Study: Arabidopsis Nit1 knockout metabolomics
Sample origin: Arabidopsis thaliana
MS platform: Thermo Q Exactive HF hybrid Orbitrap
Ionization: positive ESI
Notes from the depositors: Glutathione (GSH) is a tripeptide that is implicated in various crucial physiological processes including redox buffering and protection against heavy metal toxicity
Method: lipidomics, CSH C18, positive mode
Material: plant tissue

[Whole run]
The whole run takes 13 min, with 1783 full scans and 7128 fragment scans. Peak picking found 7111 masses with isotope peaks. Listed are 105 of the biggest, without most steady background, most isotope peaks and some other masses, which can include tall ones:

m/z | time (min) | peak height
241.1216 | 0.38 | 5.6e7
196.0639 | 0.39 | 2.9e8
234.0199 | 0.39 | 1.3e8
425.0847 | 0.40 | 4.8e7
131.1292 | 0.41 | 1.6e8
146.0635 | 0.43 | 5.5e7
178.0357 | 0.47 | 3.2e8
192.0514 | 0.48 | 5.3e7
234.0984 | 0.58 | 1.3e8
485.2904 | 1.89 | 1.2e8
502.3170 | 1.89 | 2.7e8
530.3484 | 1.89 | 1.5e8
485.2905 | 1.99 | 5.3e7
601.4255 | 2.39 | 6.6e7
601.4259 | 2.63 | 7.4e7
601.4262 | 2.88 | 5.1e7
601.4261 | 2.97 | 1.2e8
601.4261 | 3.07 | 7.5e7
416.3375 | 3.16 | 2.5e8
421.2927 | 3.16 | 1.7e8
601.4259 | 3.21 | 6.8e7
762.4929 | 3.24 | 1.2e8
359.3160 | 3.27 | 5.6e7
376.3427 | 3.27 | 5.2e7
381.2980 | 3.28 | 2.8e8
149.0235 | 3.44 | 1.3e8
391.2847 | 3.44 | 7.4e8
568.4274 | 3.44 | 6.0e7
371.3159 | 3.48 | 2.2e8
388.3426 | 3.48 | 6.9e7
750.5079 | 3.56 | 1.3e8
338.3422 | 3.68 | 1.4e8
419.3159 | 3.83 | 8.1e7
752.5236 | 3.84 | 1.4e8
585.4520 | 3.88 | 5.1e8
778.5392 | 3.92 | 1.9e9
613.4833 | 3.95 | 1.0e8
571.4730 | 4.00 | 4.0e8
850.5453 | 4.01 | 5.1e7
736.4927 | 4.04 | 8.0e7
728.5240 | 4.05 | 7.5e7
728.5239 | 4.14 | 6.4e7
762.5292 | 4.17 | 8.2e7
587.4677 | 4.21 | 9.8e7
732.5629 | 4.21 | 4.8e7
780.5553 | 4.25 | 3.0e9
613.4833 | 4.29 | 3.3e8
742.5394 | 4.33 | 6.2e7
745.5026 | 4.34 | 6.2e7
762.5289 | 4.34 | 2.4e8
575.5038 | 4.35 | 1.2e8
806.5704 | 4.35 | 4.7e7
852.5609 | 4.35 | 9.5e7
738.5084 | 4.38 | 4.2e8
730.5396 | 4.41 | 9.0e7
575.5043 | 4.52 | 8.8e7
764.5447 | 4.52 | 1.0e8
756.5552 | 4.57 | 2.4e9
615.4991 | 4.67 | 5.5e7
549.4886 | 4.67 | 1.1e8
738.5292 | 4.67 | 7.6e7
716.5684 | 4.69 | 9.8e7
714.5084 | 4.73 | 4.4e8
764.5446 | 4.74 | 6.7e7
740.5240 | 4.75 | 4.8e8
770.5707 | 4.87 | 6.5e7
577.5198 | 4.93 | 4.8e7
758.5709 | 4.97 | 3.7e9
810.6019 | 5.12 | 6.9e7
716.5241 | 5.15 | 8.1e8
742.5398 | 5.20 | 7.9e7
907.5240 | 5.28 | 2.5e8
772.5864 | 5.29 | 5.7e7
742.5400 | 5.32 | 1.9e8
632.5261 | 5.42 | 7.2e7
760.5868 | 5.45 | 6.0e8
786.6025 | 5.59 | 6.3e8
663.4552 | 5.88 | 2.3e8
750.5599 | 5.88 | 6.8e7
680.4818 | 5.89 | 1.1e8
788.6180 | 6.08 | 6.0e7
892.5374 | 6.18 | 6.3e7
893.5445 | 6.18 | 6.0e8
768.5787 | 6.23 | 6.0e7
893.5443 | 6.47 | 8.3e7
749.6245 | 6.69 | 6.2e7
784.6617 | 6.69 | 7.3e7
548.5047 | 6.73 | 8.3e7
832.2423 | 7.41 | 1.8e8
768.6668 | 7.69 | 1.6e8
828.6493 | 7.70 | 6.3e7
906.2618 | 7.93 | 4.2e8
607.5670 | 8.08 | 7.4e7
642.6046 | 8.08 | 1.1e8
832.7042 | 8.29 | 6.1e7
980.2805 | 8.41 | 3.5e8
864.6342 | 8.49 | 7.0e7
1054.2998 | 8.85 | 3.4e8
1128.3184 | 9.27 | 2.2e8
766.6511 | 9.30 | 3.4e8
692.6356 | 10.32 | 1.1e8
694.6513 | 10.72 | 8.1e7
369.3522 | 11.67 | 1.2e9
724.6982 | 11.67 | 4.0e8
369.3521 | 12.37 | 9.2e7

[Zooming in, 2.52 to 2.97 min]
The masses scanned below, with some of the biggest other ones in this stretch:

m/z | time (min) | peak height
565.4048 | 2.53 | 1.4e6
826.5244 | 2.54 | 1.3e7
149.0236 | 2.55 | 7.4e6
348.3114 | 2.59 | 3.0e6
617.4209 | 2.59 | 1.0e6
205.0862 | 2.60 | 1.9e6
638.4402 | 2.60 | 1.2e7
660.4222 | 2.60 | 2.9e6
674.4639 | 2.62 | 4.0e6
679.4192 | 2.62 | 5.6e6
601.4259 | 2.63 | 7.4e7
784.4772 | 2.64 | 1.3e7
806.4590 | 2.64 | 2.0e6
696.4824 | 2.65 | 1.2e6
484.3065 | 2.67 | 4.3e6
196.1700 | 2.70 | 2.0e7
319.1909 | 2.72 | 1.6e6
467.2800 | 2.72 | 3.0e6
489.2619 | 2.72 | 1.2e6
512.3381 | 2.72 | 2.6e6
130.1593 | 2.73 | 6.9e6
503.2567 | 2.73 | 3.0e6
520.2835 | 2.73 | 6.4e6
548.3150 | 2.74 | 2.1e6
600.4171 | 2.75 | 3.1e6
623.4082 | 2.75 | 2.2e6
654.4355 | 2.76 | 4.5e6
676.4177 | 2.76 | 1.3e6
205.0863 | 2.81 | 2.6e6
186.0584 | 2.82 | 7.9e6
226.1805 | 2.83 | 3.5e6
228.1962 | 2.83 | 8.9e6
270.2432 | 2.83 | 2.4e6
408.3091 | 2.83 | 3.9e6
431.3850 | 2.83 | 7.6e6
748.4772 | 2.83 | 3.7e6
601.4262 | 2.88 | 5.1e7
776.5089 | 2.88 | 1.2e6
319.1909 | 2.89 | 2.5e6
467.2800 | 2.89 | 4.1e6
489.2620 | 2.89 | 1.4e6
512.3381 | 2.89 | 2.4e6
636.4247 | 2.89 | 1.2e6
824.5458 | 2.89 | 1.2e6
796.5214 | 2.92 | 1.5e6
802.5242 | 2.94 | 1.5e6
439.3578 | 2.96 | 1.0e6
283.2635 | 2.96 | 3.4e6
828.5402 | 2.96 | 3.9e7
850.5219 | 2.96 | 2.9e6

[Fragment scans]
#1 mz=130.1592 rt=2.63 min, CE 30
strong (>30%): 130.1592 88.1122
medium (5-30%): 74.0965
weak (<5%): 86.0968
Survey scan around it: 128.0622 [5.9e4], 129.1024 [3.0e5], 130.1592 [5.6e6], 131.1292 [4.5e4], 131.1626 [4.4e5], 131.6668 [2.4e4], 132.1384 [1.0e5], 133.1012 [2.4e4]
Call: The ion is C8H20N+. (p = 1.00). Likely class: Organonitrogen compounds.
Fragment ions:
- 74.0965 C4H12N+
- 88.1122 C5H14N+
- 130.1592 C8H20N+ (precursor)

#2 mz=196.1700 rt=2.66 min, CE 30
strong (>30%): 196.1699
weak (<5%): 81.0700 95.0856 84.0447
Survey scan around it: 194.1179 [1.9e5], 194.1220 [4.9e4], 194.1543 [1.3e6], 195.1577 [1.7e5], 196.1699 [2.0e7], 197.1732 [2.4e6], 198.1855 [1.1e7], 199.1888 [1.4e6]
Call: The ion is C12H22NO+. (p = 1.00).
Fragment ions:
- 81.0700 C6H9+
- 84.0447 C4H6NO+
- 95.0856 C7H11+
- 196.1699 C12H22NO+ (precursor)

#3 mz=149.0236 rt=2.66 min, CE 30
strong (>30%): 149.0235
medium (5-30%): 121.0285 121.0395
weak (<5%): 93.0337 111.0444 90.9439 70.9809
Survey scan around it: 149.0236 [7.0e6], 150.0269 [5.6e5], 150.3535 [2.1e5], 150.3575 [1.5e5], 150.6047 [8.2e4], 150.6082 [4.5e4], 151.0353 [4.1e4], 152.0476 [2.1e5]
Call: The ion is C8H5O3+. (p = 1.00).
Fragment ions:
- 93.0337 C6H5O+
- 121.0285 C7H5O2+
- 149.0235 C8H5O3+ (precursor)

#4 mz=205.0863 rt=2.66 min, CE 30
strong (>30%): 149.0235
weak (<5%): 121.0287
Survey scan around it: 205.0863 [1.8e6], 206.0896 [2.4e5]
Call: The ion is C12H13O3+. (p = 0.98).
Fragment ions:
- 149.0235 C8H5O3+

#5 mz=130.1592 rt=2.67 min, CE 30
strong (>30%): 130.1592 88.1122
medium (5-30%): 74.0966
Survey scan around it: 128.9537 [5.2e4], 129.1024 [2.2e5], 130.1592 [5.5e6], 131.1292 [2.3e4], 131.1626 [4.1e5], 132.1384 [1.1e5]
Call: The ion is C8H20N+. (p = 1.00). Likely class: Organonitrogen compounds.
Fragment ions:
- 74.0966 C4H12N+
- 88.1122 C5H14N+
- 130.1592 C8H20N+ (precursor)

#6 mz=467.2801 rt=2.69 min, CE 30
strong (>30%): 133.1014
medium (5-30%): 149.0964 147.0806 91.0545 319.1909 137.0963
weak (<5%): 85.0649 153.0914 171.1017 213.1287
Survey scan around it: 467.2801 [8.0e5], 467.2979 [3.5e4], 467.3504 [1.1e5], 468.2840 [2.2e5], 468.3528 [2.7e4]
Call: The ion is C29H39O5+. (p = 0.99).
Fragment ions:
- 91.0545 C7H7+
- 133.1014 C10H13+
- 137.0963 C9H13O+
- 147.0806 C10H11O+
- 149.0964 C10H13O+
- 319.1909 C19H27O4+

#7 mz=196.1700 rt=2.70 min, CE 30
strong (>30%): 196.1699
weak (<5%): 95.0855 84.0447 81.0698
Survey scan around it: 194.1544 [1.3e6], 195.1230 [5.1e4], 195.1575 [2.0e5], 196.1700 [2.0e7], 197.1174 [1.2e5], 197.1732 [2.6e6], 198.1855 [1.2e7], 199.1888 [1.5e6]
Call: The ion is C12H22NO+. (p = 1.00).
Fragment ions:
- 81.0698 C6H9+
- 84.0447 C4H6NO+
- 95.0855 C7H11+
- 196.1699 C12H22NO+ (precursor)

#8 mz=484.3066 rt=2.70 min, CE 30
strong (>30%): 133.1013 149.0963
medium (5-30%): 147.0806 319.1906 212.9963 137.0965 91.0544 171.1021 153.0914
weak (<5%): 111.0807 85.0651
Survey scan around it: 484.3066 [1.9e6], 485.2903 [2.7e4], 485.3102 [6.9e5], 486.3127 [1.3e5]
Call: The ion is C29H42NO5+. (p = 1.00).
Fragment ions:
- 91.0544 C7H7+
- 111.0807 C7H11O+
- 133.1013 C10H13+
- 137.0965 C9H13O+
- 147.0806 C10H11O+
- 149.0963 C10H13O+
- 153.0914 C9H13O2+
- 171.1021 C9H15O3+
- 319.1906 C19H27O4+

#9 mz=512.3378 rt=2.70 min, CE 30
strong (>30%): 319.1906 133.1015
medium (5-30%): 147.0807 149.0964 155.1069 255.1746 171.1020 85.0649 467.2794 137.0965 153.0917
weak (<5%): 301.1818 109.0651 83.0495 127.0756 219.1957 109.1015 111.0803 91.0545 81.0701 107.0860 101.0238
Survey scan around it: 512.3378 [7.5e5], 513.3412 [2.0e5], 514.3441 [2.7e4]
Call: Precursor ion composition C31H46NO5+; no structure assigned.
Fragment ions:
- 83.0495 C5H7O+
- 85.0649 C5H9O+
- 109.0651 C7H9O+
- 127.0756 C7H11O2+
- 133.1015 C10H13+
- 137.0965 C9H13O+
- 147.0807 C10H11O+
- 149.0964 C10H13O+
- 153.0917 C9H13O2+
- 155.1069 C9H15O2+
- 171.1020 C9H15O3+
- 219.1957 C12H27O3+
- 255.1746 C18H23O+
- 319.1906 C19H27O4+
- 467.2794 C29H39O5+

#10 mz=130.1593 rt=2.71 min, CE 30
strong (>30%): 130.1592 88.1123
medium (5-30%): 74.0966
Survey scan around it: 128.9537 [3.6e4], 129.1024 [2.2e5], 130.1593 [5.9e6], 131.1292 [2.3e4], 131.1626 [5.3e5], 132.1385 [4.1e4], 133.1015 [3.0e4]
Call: The ion is C8H20N+. (p = 1.00). Likely class: Organonitrogen compounds.
Fragment ions:
- 74.0966 C4H12N+
- 88.1123 C5H14N+
- 130.1592 C8H20N+ (precursor)

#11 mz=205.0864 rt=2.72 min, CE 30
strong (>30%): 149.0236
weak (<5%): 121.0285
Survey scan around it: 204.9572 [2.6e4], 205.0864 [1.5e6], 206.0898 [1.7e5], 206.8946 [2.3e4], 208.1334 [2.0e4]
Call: The ion is C12H13O3+. Possibly formed in the source. (p = 0.98).
Fragment ions:
- 149.0236 C8H5O3+

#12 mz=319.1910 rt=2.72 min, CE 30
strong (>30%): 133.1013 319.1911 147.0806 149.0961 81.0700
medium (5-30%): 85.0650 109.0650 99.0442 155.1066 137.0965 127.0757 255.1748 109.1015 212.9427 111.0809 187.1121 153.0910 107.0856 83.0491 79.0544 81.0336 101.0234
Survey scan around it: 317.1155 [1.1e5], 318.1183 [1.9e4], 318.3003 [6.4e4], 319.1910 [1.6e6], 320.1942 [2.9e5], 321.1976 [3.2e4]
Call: Elutes with scan 9, whose fragments include this mass, so it may be a piece broken off in the ion source. Going by this scan only: The ion is C19H27O4+. (p = 0.96).
Fragment ions:
- 79.0544 C6H7+
- 81.0336 C5H5O+
- 81.0700 C6H9+
- 83.0491 C5H7O+
- 85.0650 C5H9O+
- 99.0442 C5H7O2+
- 101.0234 C4H5O3+
- 107.0856 C8H11+
- 109.0650 C7H9O+
- 109.1015 C8H13+
- 111.0809 C7H11O+
- 127.0757 C7H11O2+
- 133.1013 C10H13+
- 137.0965 C9H13O+
- 147.0806 C10H11O+
- 149.0961 C10H13O+
- 153.0910 C9H13O2+
- 155.1066 C9H15O2+
- 187.1121 C13H15O+
- 255.1748 C18H23O+
- 319.1911 C19H27O4+ (precursor)

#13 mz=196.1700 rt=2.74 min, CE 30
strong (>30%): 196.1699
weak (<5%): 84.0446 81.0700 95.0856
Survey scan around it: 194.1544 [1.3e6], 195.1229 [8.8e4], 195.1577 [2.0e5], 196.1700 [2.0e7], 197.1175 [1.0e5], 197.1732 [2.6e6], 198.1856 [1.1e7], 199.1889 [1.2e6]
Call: The ion is C12H22NO+. (p = 1.00).
Fragment ions:
- 81.0700 C6H9+
- 84.0446 C4H6NO+
- 95.0856 C7H11+
- 196.1699 C12H22NO+ (precursor)

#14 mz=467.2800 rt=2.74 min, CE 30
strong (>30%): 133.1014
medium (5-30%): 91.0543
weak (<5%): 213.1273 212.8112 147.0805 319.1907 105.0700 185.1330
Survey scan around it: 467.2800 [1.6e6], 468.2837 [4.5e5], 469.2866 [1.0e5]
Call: Tentative composition C29H39O5+. (p = 0.54).
Fragment ions:
- 91.0543 C7H7+
- 133.1014 C10H13+
- 213.1273 C15H17O+

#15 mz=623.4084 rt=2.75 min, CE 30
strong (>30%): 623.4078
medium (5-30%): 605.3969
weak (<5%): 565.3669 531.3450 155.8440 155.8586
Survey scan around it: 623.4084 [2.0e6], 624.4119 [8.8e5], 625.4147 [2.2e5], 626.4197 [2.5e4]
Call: Ion C40H56NaO4+, likely [M+Na]+ of C40H56O4; structure open. (p = 0.91). Likely class: Prenol lipids.
Chance of each structure for C40H56O4 [M+Na]+:
- 9'-cis-neoxanthin, CC(C=C=C1C(C)(C)CC(O)CC1(C)O)=CC=CC(C)=CC=CC=C(C)C=CC=C(C)C=CC12OC1(C)CC(O)CC2(C)C, p=0.12
- CC(=O)CC(O)CC(C)=C(C)CC(=O)C(C)=CC=CC(C)=CC=CC=C(C)C=CC=C(C)C=CC1=C(C)CC(O)CC1(C)C (in silico), p=0.05
- capsorubin, CC(C=CC=C(C)C=CC(=O)C1(C)CC(O)CC1(C)C)=CC=CC=C(C)C=CC=C(C)C=CC(=O)C1(C)CC(O)CC1(C)C, p=0.03
- other, p=0.80
Fragment ions:
- 531.3450 C33H48NaO4+
- 605.3969 C40H54NaO3+
- 623.4078 C40H56NaO4+ (precursor)

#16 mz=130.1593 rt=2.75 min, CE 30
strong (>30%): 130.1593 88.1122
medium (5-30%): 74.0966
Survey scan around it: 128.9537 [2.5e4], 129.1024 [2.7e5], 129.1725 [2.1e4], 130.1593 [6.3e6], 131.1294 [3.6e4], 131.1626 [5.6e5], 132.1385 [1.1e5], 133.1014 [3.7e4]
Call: The ion is C8H20N+. (p = 1.00). Likely class: Organonitrogen compounds.
Fragment ions:
- 74.0966 C4H12N+
- 88.1122 C5H14N+
- 130.1593 C8H20N+ (precursor)

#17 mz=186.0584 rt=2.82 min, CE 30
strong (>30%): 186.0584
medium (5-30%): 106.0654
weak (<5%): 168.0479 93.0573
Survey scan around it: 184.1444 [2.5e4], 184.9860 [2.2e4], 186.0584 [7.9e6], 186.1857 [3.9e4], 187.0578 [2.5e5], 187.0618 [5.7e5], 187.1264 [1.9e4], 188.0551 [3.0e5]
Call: Tentative composition C8H12NO2S+. The call may need more than this one scan. (p = 0.81).
Fragment ions:
- 93.0573 C6H7N+•
- 106.0654 C7H8N+
- 168.0479 C8H10NOS+
- 186.0584 C8H12NO2S+ (precursor)

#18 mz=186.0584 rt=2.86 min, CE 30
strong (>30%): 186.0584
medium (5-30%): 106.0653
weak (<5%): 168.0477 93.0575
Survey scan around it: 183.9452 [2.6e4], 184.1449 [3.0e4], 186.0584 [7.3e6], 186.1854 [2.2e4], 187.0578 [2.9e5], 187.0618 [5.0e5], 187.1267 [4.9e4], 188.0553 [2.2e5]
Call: Tentative composition C8H12NO2S+. The call may need more than this one scan. (p = 0.82).
Fragment ions:
- 93.0575 C6H7N+•
- 106.0653 C7H8N+
- 168.0477 C8H10NOS+
- 186.0584 C8H12NO2S+ (precursor)

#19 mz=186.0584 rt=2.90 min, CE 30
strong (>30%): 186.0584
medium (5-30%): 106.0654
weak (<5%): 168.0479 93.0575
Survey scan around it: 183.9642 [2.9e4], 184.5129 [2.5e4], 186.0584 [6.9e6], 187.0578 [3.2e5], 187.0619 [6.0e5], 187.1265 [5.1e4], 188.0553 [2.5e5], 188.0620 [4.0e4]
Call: Tentative composition C8H12NO2S+. The call may need more than this one scan. (p = 0.82).
Fragment ions:
- 93.0575 C6H7N+•
- 106.0654 C7H8N+
- 168.0479 C8H10NOS+
- 186.0584 C8H12NO2S+ (precursor)

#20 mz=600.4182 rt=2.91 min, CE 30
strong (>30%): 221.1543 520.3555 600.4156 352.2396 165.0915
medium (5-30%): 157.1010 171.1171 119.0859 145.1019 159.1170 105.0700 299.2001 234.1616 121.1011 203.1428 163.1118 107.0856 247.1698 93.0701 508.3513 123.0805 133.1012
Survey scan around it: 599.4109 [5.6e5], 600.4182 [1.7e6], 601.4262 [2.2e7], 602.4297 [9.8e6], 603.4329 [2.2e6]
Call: By mass alone: 171.1171 C13H15+, 165.0915 C10H13O2+, 163.1118 C11H15O+, 159.1170 C12H15+, 157.1010 C12H13+, 145.1019 C11H13+, 133.1012 C10H13+, 123.0805 C8H11O+, 121.1011 C9H13+, 119.0859 C9H11+, 107.0856 C8H11+, 105.0700 C8H9+, 93.0701 C7H9+. No formula scored well. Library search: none.

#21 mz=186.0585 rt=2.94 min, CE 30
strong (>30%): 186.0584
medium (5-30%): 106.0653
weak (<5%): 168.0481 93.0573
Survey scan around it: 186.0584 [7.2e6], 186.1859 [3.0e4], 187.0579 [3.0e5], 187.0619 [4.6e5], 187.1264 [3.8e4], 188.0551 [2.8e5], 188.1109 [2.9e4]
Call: Tentative composition C8H12NO2S+. The call may need more than this one scan. (p = 0.82).
Fragment ions:
- 93.0573 C6H7N+•
- 106.0653 C7H8N+
- 168.0481 C8H10NOS+
- 186.0584 C8H12NO2S+ (precursor)

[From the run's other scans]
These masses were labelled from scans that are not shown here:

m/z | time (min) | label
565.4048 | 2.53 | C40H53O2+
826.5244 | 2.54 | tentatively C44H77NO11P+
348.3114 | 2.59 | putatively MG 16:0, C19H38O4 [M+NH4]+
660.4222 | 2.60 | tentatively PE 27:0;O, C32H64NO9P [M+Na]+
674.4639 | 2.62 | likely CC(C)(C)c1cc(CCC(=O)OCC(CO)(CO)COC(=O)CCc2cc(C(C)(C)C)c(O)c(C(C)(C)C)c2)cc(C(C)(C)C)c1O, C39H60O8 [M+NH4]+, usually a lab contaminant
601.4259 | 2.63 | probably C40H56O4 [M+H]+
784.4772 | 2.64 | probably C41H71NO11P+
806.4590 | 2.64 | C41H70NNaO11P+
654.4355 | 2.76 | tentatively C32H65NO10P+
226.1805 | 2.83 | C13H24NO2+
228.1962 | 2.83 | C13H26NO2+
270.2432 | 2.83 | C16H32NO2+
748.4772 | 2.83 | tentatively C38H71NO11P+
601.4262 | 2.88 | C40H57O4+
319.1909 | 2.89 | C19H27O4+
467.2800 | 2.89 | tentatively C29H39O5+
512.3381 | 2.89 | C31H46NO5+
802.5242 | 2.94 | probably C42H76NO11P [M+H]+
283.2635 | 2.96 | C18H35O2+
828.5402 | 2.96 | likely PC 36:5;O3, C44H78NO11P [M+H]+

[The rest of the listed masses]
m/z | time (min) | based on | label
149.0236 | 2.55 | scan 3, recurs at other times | C8H5O3+ (perhaps background, or a peak's tail)
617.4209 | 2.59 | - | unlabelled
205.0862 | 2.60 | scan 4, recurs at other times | C12H13O3+ (perhaps background, or a peak's tail)
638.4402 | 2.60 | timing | probably [M+H]+ of the molecule that gives 660.4222 (tentatively PE 27:0;O)
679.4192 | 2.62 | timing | probably [M+Na]+ of the molecule that gives 674.4639 (C39H60O8), usually a lab contaminant
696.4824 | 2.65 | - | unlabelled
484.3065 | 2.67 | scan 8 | C29H42NO5+
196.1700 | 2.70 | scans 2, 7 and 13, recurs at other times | C12H22NO+ (perhaps background, or a peak's tail)
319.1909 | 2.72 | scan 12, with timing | C19H27O4+, probably an in-source fragment of the molecule that gives 512.3381 (C31H46NO5+)
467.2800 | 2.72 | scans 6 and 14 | C29H39O5+
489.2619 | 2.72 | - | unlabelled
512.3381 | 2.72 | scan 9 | C31H46NO5+
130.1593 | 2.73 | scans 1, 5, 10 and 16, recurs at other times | C8H20N+ (perhaps background, or a peak's tail)
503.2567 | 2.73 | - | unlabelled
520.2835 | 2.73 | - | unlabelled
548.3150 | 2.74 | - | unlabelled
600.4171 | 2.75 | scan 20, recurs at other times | unlabelled (perhaps background, or a peak's tail)
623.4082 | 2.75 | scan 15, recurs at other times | probably C40H56O4 [M+Na]+ (perhaps background, or a peak's tail)
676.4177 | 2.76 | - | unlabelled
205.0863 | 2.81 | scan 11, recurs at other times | C12H13O3+ (perhaps background, or a peak's tail)
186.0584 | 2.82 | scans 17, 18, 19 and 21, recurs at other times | tentatively C8H12NO2S+ (perhaps background, or a peak's tail)
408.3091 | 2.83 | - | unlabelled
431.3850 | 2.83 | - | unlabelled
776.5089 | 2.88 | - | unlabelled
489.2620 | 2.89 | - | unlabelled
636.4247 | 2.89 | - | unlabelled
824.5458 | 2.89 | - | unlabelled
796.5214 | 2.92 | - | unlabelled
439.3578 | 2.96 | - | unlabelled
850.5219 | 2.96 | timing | probably [M+Na]+ of the molecule that gives 828.5402 (likely PC 36:5;O3)

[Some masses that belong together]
- At 2.60 min, 2 masses probably come from one molecule, tentatively PE 27:0;O (C32H64NO9P): 660.4222 [M+Na]+ and 638.4402 [M+H]+.
- At 2.62 min, 2 masses probably come from one molecule, likely CC(C)(C)c1cc(CCC(=O)OCC(CO)(CO)COC(=O)CCc2cc(C(C)(C)C)c(O)c(C(C)(C)C)c2)cc(C(C)(C)C)c1O (C39H60O8), usually a lab contaminant: 674.4639 [M+NH4]+ and 679.4192 [M+Na]+.
- At 2.96 min, 2 masses probably come from one molecule, likely PC 36:5;O3 (C44H78NO11P): 828.5402 [M+H]+ and 850.5219 [M+Na]+.